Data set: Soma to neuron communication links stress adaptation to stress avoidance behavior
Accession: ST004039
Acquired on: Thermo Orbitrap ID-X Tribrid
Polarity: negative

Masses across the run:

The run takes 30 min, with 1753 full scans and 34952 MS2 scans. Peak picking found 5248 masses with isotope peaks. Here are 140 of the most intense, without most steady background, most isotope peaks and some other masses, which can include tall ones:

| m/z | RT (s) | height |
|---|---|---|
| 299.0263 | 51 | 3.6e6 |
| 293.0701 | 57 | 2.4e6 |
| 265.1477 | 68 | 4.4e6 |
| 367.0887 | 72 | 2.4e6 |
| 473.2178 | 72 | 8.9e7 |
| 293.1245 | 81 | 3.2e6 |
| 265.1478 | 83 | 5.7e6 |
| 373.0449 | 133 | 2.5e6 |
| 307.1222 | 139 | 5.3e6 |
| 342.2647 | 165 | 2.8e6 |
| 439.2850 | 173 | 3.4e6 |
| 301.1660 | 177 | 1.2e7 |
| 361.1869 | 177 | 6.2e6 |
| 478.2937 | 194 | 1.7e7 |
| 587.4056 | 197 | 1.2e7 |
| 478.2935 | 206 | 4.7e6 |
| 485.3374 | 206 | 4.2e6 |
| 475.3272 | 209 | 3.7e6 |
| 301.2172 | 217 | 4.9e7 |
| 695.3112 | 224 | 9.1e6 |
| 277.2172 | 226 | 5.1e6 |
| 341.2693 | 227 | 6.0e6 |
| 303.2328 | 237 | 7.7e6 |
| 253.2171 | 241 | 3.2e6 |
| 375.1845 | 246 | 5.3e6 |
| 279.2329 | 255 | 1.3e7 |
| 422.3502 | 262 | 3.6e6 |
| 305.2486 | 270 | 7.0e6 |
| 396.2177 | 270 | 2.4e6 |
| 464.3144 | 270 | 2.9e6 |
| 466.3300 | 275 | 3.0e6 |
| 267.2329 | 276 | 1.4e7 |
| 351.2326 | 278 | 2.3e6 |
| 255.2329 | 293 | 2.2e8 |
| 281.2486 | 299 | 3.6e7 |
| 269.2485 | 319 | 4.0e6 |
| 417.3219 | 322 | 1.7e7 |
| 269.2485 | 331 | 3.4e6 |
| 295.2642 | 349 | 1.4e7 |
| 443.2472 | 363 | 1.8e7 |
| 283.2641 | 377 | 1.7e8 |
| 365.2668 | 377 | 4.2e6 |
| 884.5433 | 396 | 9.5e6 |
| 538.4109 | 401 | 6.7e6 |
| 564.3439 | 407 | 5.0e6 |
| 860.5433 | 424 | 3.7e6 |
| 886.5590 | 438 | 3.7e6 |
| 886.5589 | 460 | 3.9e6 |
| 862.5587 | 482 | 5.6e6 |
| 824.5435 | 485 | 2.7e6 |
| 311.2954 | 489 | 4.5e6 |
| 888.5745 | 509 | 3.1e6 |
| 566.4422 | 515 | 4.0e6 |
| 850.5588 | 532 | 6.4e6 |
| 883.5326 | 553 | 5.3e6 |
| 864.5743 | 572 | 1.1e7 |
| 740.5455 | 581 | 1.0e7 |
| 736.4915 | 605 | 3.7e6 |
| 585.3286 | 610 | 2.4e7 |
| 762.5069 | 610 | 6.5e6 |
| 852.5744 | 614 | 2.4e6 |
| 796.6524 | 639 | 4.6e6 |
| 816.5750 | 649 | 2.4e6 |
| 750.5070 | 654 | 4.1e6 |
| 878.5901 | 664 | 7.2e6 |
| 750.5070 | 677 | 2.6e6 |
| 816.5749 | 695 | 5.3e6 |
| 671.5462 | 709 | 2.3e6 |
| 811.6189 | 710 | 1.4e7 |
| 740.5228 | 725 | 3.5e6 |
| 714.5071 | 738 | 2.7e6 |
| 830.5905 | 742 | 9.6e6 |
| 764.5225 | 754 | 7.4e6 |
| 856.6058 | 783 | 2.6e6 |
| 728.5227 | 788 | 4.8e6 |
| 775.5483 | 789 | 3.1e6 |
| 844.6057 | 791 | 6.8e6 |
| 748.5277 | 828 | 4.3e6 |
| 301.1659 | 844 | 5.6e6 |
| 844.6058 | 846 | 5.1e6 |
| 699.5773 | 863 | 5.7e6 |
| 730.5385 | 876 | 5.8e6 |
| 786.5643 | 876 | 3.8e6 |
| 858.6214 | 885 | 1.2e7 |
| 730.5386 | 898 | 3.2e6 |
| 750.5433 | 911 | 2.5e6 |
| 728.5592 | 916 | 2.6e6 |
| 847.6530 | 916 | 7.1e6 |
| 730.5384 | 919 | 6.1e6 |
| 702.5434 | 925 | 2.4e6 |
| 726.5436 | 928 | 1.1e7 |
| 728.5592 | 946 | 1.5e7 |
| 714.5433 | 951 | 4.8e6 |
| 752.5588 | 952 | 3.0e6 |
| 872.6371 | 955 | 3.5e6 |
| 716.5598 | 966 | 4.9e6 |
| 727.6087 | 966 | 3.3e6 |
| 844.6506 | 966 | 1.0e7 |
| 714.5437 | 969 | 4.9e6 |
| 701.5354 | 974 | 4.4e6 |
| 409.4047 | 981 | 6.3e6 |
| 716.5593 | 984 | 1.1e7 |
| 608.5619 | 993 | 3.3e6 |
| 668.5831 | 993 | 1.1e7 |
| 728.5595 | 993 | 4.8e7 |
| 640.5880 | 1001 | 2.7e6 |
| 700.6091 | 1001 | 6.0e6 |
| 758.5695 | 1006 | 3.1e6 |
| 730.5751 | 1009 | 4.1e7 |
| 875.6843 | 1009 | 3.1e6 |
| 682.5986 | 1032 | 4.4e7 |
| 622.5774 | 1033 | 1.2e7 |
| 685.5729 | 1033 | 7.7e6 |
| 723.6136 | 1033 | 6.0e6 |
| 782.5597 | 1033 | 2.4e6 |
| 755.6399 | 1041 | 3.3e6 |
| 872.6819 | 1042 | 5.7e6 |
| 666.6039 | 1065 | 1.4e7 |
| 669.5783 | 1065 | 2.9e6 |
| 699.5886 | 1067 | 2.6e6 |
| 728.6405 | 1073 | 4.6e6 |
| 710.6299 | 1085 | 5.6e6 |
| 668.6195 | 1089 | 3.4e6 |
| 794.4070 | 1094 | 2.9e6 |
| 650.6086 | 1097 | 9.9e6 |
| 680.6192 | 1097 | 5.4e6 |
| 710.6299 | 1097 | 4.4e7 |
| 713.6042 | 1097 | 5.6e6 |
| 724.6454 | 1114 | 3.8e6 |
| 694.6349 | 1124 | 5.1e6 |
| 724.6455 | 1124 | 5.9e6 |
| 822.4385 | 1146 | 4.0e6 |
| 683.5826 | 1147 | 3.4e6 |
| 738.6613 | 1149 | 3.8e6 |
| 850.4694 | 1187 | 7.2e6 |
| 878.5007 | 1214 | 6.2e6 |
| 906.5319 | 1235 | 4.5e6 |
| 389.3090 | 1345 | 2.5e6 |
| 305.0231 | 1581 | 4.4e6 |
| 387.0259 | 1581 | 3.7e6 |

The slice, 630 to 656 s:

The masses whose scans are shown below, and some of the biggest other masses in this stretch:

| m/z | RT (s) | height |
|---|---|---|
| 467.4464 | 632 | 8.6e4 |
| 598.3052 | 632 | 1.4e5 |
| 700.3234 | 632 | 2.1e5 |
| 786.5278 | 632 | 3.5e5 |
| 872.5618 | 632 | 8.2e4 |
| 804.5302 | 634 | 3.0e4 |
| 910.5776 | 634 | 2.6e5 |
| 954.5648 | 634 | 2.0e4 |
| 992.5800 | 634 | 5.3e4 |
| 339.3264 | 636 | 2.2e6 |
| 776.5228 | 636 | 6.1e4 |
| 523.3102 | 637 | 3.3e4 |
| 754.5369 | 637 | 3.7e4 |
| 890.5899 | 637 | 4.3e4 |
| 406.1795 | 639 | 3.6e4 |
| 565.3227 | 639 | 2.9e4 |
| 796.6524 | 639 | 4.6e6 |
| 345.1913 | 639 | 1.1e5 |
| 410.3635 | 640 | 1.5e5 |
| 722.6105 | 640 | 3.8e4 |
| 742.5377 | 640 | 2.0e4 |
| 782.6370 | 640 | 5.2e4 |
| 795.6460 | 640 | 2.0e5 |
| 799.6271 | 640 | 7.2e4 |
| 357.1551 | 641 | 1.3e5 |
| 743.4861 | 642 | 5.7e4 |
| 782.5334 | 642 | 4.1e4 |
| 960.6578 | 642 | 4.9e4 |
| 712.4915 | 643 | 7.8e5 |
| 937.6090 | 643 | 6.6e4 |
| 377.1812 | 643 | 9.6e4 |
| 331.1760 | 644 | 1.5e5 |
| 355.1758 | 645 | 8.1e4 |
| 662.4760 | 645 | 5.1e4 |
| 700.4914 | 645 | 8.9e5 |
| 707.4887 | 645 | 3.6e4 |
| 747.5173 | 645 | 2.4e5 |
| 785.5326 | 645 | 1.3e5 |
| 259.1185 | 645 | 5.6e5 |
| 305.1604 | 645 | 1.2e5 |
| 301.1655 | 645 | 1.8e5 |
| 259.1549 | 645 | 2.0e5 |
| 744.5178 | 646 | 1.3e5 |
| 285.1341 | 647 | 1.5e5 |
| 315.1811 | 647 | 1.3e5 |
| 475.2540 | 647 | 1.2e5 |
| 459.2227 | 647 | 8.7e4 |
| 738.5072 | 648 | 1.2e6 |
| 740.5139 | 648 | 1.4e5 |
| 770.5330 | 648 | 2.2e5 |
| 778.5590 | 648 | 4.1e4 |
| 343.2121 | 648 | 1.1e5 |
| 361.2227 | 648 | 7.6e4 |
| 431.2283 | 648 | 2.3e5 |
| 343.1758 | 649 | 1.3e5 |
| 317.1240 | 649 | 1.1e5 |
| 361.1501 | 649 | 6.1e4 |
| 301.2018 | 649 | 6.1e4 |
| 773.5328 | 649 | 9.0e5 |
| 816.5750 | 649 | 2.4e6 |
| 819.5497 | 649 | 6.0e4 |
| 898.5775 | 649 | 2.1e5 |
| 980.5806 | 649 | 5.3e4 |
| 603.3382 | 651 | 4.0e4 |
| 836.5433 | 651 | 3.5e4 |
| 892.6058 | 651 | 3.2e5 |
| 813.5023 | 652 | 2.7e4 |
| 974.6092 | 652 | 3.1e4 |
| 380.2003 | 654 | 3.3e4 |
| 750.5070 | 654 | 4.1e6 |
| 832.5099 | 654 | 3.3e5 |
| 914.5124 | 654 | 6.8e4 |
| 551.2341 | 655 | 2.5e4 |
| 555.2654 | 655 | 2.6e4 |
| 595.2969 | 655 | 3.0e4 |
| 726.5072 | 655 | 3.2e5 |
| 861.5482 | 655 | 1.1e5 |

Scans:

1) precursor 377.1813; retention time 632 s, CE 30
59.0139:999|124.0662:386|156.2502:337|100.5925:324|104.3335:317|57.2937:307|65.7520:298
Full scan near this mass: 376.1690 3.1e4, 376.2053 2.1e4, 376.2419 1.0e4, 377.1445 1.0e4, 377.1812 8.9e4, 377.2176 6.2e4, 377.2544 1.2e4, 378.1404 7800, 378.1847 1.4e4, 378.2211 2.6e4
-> Best ion formula, uncertain: C17H29O9-. This scan alone may not settle the call. Some main peaks are unassigned, so the spectrum may be mixed.

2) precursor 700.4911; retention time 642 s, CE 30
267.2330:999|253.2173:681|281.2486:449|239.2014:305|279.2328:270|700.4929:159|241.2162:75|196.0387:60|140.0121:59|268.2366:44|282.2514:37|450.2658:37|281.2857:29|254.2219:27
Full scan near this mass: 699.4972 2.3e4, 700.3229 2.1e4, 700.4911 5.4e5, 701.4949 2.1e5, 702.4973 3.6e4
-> [M-H]- of PE 33:2, C38H72NO8P (rule-based lipid annotation).
Annotated peaks:
- 700.4929 = C38H71NO8P- (precursor)
- 281.2486 = C18H33O2-
- 279.2328 = C18H31O2-
- 267.2330 = C17H31O2-
- 253.2173 = C16H29O2-
- 239.2014 = C15H27O2-
- 196.0387 = C5H11NO5P-
- 140.0121 = C2H7NO4P-

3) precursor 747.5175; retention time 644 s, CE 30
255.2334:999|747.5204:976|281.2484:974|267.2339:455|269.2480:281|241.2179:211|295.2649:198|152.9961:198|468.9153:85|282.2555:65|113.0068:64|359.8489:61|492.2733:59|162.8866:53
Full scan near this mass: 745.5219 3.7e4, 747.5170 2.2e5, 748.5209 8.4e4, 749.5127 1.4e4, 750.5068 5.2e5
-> [M-H]- of PG 16:0_18:1, C40H77O10P (rule-based lipid annotation).
Annotated peaks:
- 747.5204 = C40H76O10P- (precursor)
- 295.2649 = C19H35O2-
- 281.2484 = C18H33O2-
- 269.2480 = C17H33O2-
- 267.2339 = C17H31O2-
- 255.2334 = C16H31O2-
- 241.2179 = C15H29O2-
- 152.9961 = C3H6O5P-

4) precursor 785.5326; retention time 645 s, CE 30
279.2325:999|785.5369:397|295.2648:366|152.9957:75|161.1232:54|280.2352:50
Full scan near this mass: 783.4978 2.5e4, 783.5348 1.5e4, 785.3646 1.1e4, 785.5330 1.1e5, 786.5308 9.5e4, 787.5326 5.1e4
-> [M-H]- of PG 18:2_19:1, C43H79O10P (rule-based lipid annotation).
Annotated peaks:
- 785.5369 = C43H78O10P- (precursor)
- 295.2648 = C19H35O2-
- 279.2325 = C18H31O2-
- 152.9957 = C3H6O5P-

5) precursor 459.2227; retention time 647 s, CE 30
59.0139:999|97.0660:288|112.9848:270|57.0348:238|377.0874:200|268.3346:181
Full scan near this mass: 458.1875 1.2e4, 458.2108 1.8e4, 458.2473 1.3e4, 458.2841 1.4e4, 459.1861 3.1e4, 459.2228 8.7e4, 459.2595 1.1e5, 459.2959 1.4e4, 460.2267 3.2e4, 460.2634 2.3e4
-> Best ion formula, uncertain: C22H35O10-. This ion alone may not settle the call. Confidence 0.86. The spectrum may be mixed.
Annotated peaks:
- 97.0660 = C6H9O-
- 59.0139 = C2H3O2-
- 57.0348 = C3H5O-

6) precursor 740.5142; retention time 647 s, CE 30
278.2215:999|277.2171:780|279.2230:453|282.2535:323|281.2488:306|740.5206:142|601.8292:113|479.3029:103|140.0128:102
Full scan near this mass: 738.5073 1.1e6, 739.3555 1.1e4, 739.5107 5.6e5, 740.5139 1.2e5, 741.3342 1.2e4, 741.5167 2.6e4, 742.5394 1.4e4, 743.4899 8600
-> Best ion formula, uncertain: C41H73NO8P-. What was isolated is the M+2 isotope of that ion.

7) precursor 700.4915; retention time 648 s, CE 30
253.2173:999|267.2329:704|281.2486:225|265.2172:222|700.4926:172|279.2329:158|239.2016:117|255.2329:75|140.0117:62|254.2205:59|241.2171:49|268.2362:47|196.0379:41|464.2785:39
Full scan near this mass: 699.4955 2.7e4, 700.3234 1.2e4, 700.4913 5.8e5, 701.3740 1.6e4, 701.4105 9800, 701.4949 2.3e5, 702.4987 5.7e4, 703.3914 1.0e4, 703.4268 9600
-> [M-H]- of PE 16:1_17:1, C38H72NO8P (rule-based lipid annotation).
Annotated peaks:
- 700.4926 = C38H71NO8P- (precursor)
- 281.2486 = C18H33O2-
- 279.2329 = C18H31O2-
- 267.2329 = C17H31O2-
- 265.2172 = C17H29O2-
- 255.2329 = C16H31O2-
- 253.2173 = C16H29O2-
- 241.2171 = C15H29O2-
- 239.2016 = C15H27O2-
- 196.0379 = C5H11NO5P-
- 140.0117 = C2H7NO4P-

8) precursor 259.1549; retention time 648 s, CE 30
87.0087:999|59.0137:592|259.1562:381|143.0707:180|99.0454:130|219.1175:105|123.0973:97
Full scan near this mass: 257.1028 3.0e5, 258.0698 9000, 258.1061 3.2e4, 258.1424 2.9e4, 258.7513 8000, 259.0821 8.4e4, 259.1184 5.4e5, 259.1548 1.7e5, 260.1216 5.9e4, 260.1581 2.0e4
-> Composition C13H23O5-; not identified further. Confidence 1.00.
Annotated peaks:
- 259.1562 = C13H23O5- (precursor)
- 143.0707 = C7H11O3-
- 99.0454 = C5H7O2-
- 87.0087 = C3H3O3-
- 59.0137 = C2H3O2-

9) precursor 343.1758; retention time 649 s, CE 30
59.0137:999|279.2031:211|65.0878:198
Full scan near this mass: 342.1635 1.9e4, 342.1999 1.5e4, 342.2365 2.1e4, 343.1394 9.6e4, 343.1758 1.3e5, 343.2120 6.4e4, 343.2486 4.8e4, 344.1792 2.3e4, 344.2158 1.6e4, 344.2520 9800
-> Composition C17H27O7-; not identified further. Confidence 0.92.
Annotated peaks:
- 59.0137 = C2H3O2-

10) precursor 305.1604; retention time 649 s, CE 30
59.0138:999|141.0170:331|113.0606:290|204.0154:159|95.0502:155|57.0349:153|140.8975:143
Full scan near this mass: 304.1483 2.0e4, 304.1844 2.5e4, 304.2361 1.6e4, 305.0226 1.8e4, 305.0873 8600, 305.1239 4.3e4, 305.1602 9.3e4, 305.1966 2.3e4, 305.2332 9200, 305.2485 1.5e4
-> Best ion formula, uncertain: C14H25O7-. This scan alone may not settle the call. Confidence 0.82. The spectrum may be mixed.
Annotated peaks:
- 113.0606 = C6H9O2-
- 95.0502 = C6H7O-
- 59.0138 = C2H3O2-
- 57.0349 = C3H5O-

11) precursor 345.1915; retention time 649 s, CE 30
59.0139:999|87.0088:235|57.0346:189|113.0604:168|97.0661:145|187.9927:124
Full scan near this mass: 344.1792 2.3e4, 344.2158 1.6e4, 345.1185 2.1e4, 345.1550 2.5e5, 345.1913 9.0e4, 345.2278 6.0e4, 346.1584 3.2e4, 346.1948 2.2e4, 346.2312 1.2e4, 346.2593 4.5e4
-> Composition C17H29O7-; not identified further. Confidence 0.98.
Annotated peaks:
- 113.0604 = C6H9O2-
- 97.0661 = C6H9O-
- 87.0088 = C3H3O3-
- 59.0139 = C2H3O2-
- 57.0346 = C3H5O-

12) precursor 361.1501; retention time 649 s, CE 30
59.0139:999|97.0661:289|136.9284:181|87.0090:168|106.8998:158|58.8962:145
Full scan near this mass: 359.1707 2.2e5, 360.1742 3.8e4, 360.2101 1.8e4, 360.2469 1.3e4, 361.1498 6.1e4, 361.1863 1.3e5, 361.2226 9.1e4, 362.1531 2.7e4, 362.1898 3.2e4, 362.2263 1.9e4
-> Formula: undetermined. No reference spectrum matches. The spectrum may be mixed.

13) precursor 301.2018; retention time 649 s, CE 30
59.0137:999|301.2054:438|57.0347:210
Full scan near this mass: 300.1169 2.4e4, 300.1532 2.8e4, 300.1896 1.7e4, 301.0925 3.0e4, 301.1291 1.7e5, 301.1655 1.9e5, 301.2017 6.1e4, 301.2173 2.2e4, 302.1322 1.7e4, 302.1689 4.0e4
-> Composition C16H29O5-; not identified further. Confidence 0.91.
Annotated peaks:
- 301.2054 = C16H29O5- (precursor)
- 59.0137 = C2H3O2-
- 57.0347 = C3H5O-

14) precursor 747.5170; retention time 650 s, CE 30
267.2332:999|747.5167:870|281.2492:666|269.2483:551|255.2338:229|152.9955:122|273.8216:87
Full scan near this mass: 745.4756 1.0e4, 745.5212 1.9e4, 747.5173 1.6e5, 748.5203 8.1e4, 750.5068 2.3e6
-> PG 34:1, C40H77O10P, [M-H]-; phosphatidylglycerol (or its isomer BMP) by its class-specific fragments.
Annotated peaks:
- 747.5167 = C40H76O10P- (precursor)
- 281.2492 = C18H33O2-
- 269.2483 = C17H33O2-
- 267.2332 = C17H31O2-
- 255.2338 = C16H31O2-
- 152.9955 = C3H6O5P-

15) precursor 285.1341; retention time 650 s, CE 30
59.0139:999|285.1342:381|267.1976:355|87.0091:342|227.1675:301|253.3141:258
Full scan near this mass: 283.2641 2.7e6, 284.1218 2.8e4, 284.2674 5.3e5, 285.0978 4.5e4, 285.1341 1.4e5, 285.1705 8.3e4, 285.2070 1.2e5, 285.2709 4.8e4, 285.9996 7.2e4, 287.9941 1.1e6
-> Best ion formula, uncertain: C14H21O6-. Confidence 0.81. The spectrum may be mixed.
Annotated peaks:
- 285.1342 = C14H21O6- (precursor)
- 87.0091 = C3H3O3-
- 59.0139 = C2H3O2-

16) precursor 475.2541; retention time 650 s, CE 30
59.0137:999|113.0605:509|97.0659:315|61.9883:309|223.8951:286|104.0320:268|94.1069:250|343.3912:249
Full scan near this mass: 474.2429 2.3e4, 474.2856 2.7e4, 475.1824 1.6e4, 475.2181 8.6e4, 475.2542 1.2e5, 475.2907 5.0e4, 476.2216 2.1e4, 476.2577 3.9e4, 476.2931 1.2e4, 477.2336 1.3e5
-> Best ion formula, uncertain: C23H39O10-. This scan alone may not settle the call. Confidence 0.80. The spectrum may be mixed.
Annotated peaks:
- 113.0605 = C6H9O2-
- 97.0659 = C6H9O-
- 59.0137 = C2H3O2-

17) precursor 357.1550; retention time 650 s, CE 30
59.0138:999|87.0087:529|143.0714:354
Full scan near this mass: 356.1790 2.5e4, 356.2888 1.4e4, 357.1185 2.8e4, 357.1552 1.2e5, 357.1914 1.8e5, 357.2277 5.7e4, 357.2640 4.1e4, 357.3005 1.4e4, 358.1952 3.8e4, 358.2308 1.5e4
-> Composition C17H25O8-; not identified further. Confidence 0.96.
Annotated peaks:
- 143.0714 = C7H11O3-
- 87.0087 = C3H3O3-
- 59.0138 = C2H3O2-

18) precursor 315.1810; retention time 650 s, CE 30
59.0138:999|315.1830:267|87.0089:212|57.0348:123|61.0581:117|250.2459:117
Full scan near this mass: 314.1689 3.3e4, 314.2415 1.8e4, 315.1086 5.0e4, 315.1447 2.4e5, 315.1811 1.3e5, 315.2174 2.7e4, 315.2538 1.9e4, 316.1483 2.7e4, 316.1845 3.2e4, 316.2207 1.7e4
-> Composition C16H27O6-; not identified further. Confidence 0.99.
Annotated peaks:
- 315.1830 = C16H27O6- (precursor)
- 87.0089 = C3H3O3-
- 59.0138 = C2H3O2-
- 57.0348 = C3H5O-

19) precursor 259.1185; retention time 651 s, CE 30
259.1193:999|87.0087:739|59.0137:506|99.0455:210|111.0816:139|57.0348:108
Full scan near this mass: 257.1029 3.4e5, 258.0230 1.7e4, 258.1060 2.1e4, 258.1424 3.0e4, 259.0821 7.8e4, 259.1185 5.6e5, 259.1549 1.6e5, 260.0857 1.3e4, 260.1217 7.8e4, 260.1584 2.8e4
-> Composition C12H19O6-; not identified further. Confidence 0.99.
Annotated peaks:
- 259.1193 = C12H19O6- (precursor)
- 111.0816 = C7H11O-
- 99.0455 = C5H7O2-
- 87.0087 = C3H3O3-
- 59.0137 = C2H3O2-
- 57.0348 = C3H5O-

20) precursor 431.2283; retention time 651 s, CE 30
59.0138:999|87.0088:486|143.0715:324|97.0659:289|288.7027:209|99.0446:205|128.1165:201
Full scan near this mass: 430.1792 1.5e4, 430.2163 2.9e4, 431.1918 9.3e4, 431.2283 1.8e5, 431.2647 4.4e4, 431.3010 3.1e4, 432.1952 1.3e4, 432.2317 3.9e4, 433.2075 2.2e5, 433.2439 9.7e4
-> Best ion formula, uncertain: C21H35O9-. Confidence 0.85.
Annotated peaks:
- 143.0715 = C7H11O3-
- 99.0446 = C5H7O2-
- 97.0659 = C6H9O-
- 87.0088 = C3H3O3-
- 59.0138 = C2H3O2-

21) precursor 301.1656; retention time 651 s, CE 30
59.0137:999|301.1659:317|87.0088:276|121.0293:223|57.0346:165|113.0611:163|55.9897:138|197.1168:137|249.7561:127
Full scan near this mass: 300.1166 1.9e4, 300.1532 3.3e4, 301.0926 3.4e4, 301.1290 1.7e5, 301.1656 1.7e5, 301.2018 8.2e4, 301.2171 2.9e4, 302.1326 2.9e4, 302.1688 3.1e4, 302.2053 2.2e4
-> Composition C15H25O6-; not identified further. Confidence 0.99.
Annotated peaks:
- 301.1659 = C15H25O6- (precursor)
- 121.0293 = C7H5O2-
- 113.0611 = C6H9O2-
- 87.0088 = C3H3O3-
- 59.0137 = C2H3O2-
- 57.0346 = C3H5O-

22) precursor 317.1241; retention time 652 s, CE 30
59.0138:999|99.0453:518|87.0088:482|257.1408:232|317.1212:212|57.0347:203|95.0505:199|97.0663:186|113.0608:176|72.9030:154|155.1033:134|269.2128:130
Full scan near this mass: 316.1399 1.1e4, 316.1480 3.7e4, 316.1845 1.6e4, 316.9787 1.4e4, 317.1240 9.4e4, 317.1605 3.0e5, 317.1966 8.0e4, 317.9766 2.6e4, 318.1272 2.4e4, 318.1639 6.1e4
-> Best ion formula, uncertain: C14H21O8-. Confidence 0.57. The spectrum may be mixed.
Annotated peaks:
- 317.1212 = C14H21O8- (precursor)
- 113.0608 = C6H9O2-
- 99.0453 = C5H7O2-
- 97.0663 = C6H9O-
- 95.0505 = C6H7O-
- 87.0088 = C3H3O3-
- 59.0138 = C2H3O2-
- 57.0347 = C3H5O-

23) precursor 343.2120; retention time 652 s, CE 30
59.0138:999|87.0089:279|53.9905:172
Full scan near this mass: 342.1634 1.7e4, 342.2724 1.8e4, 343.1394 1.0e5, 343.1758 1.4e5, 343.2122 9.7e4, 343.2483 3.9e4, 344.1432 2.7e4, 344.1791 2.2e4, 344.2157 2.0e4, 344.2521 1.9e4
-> Composition C18H31O6-; not identified further. Confidence 0.98.
Annotated peaks:
- 87.0089 = C3H3O3-
- 59.0138 = C2H3O2-

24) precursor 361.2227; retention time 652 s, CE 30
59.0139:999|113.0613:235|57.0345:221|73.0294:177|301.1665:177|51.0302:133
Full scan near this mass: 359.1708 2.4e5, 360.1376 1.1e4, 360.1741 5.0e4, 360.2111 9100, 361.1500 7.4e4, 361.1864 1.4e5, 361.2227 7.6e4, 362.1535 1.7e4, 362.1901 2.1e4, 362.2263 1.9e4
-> Composition C18H33O7-; not identified further. Confidence 0.99.
Annotated peaks:
- 301.1665 = C15H25O6-
- 113.0613 = C6H9O2-
- 73.0294 = C3H5O2-
- 59.0139 = C2H3O2-
- 57.0345 = C3H5O-

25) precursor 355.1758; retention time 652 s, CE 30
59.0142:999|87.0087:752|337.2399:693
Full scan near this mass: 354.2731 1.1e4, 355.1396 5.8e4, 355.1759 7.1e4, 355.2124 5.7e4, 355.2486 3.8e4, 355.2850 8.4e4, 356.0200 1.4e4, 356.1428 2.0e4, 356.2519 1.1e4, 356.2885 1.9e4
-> Composition C18H27O7-; not identified further. Confidence 0.95.
Annotated peaks:
- 87.0087 = C3H3O3-
- 59.0142 = C2H3O2-

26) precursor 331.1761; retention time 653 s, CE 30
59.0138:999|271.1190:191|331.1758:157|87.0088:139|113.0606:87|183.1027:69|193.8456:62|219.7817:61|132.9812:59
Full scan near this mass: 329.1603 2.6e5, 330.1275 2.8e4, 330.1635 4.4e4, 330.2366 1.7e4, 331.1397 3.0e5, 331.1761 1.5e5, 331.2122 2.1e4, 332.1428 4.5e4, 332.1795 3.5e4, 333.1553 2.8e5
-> Composition C16H27O7-; not identified further. Confidence 0.98.
Annotated peaks:
- 331.1758 = C16H27O7- (precursor)
- 271.1190 = C13H19O6-
- 183.1027 = C10H15O3-
- 113.0606 = C6H9O2-
- 87.0088 = C3H3O3-
- 59.0138 = C2H3O2-

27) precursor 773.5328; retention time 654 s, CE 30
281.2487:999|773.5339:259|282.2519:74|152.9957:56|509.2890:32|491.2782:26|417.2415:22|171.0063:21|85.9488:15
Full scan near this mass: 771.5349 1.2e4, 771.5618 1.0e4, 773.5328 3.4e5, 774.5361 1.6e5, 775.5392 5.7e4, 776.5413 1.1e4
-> Level 3: PG 18:1_18:1 | C42H79O10P | [M-H]-.
Annotated peaks:
- 773.5339 = C42H78O10P- (precursor)
- 281.2487 = C18H33O2-
- 152.9957 = C3H6O5P-

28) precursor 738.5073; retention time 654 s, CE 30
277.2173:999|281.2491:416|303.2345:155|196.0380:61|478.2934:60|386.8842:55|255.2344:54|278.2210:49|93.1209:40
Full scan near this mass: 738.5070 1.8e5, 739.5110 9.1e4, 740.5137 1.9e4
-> Fragments are those of a phosphatidylethanolamine. Mass fits PE 18:1_18:3, C41H74NO8P, as [M-H]-.
Annotated peaks:
- 478.2934 = C23H45NO7P-
- 281.2491 = C18H33O2-
- 277.2173 = C18H29O2-
- 196.0380 = C5H11NO5P-

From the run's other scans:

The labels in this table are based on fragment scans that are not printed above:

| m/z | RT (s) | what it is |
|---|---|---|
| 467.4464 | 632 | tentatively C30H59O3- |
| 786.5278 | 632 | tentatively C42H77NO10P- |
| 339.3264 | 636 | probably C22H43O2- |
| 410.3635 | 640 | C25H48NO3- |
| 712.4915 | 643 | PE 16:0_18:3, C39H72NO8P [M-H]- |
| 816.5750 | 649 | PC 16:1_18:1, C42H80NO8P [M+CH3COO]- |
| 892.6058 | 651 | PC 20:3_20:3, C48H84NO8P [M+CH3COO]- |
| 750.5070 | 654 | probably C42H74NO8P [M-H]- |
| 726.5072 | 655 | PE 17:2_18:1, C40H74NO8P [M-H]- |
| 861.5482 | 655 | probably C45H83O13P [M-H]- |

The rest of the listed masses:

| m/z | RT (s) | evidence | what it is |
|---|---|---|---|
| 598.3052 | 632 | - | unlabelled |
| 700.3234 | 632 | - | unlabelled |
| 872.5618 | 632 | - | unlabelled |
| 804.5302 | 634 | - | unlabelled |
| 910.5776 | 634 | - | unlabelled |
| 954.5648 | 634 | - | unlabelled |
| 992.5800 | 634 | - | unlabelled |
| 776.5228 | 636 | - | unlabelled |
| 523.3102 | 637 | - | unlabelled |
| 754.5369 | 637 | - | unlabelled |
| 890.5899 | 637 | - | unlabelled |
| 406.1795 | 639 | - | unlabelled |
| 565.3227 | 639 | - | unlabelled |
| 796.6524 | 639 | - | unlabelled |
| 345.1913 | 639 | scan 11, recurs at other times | C17H29O7- (perhaps background, or a peak's tail) |
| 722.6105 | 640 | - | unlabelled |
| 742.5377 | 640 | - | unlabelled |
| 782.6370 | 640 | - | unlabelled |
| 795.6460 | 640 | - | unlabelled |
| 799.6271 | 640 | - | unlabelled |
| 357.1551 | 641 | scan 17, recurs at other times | C17H25O8- (perhaps background, or a peak's tail) |
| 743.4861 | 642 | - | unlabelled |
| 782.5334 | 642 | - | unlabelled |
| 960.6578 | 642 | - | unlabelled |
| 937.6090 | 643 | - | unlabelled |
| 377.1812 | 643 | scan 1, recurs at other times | tentatively C17H29O9- (the spectrum may be mixed) (perhaps background, or a peak's tail) |
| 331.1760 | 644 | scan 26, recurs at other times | C16H27O7- (perhaps background, or a peak's tail) |
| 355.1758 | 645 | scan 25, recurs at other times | C18H27O7- (perhaps background, or a peak's tail) |
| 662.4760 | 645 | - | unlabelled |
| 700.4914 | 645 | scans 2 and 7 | PE 33:2, C38H72NO8P [M-H]- |
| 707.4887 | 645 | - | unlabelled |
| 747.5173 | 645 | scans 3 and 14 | PG 16:0_18:1 or its isomer BMP, C40H77O10P [M-H]- |
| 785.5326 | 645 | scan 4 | PG 18:2_19:1 or its isomer BMP, C43H79O10P [M-H]- |
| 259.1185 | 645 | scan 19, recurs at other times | C12H19O6- (perhaps background, or a peak's tail) |
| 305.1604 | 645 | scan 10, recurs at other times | tentatively C14H25O7- (the spectrum may be mixed) (perhaps background, or a peak's tail) |
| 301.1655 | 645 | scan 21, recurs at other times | C15H25O6- (perhaps background, or a peak's tail) |
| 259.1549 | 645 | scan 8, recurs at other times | C13H23O5- (perhaps background, or a peak's tail) |
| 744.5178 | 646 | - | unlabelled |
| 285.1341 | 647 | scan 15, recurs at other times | tentatively C14H21O6- (the spectrum may be mixed) (perhaps background, or a peak's tail) |
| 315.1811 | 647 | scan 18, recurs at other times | C16H27O6- (perhaps background, or a peak's tail) |
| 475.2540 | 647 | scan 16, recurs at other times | tentatively C23H39O10- (the spectrum may be mixed) (perhaps background, or a peak's tail) |
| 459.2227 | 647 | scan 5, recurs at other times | tentatively C22H35O10- (the spectrum may be mixed) (perhaps background, or a peak's tail) |
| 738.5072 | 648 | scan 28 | PE 18:1_18:3, C41H74NO8P [M-H]- |
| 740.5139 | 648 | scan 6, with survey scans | probably an isotope peak of 738.5072 |
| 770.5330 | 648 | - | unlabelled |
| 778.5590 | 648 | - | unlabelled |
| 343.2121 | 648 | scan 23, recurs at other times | C18H31O6- (perhaps background, or a peak's tail) |
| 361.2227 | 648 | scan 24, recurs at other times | C18H33O7- (perhaps background, or a peak's tail) |
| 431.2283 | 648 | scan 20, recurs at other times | tentatively C21H35O9- (perhaps background, or a peak's tail) |
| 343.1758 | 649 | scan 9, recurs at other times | C17H27O7- (perhaps background, or a peak's tail) |
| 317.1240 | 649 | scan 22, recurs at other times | tentatively C14H21O8- (the spectrum may be mixed) (perhaps background, or a peak's tail) |
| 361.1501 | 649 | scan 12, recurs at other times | unlabelled (perhaps background, or a peak's tail) |
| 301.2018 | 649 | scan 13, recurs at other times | C16H29O5- (perhaps background, or a peak's tail) |
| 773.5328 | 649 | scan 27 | PG 18:1_18:1 or its isomer BMP, C42H79O10P [M-H]- |
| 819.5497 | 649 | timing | probably [M+NO3]- of the molecule that gives 816.5750 (PC 16:1_18:1) |
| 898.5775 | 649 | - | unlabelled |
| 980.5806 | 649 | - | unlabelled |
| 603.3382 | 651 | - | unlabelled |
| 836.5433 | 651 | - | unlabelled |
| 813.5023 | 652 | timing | probably [M+NO3]- of the molecule that gives 750.5070 (C42H74NO8P) |
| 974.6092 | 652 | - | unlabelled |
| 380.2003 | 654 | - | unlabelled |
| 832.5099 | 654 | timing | probably [M-H+CH3COONa]- of the molecule that gives 750.5070 (C42H74NO8P) |
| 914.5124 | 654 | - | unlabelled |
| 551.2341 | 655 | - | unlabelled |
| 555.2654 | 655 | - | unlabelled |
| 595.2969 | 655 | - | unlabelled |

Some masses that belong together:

- At 649 s, 2 masses probably come from one molecule, PC 16:1_18:1 (C42H80NO8P): 816.5750 [M+CH3COO]- and 819.5497 [M+NO3]-.
- At 654 s, 3 masses probably come from one molecule, C42H74NO8P: 750.5070 [M-H]-, 813.5023 [M+NO3]- and 832.5099 [M-H+CH3COONa]-.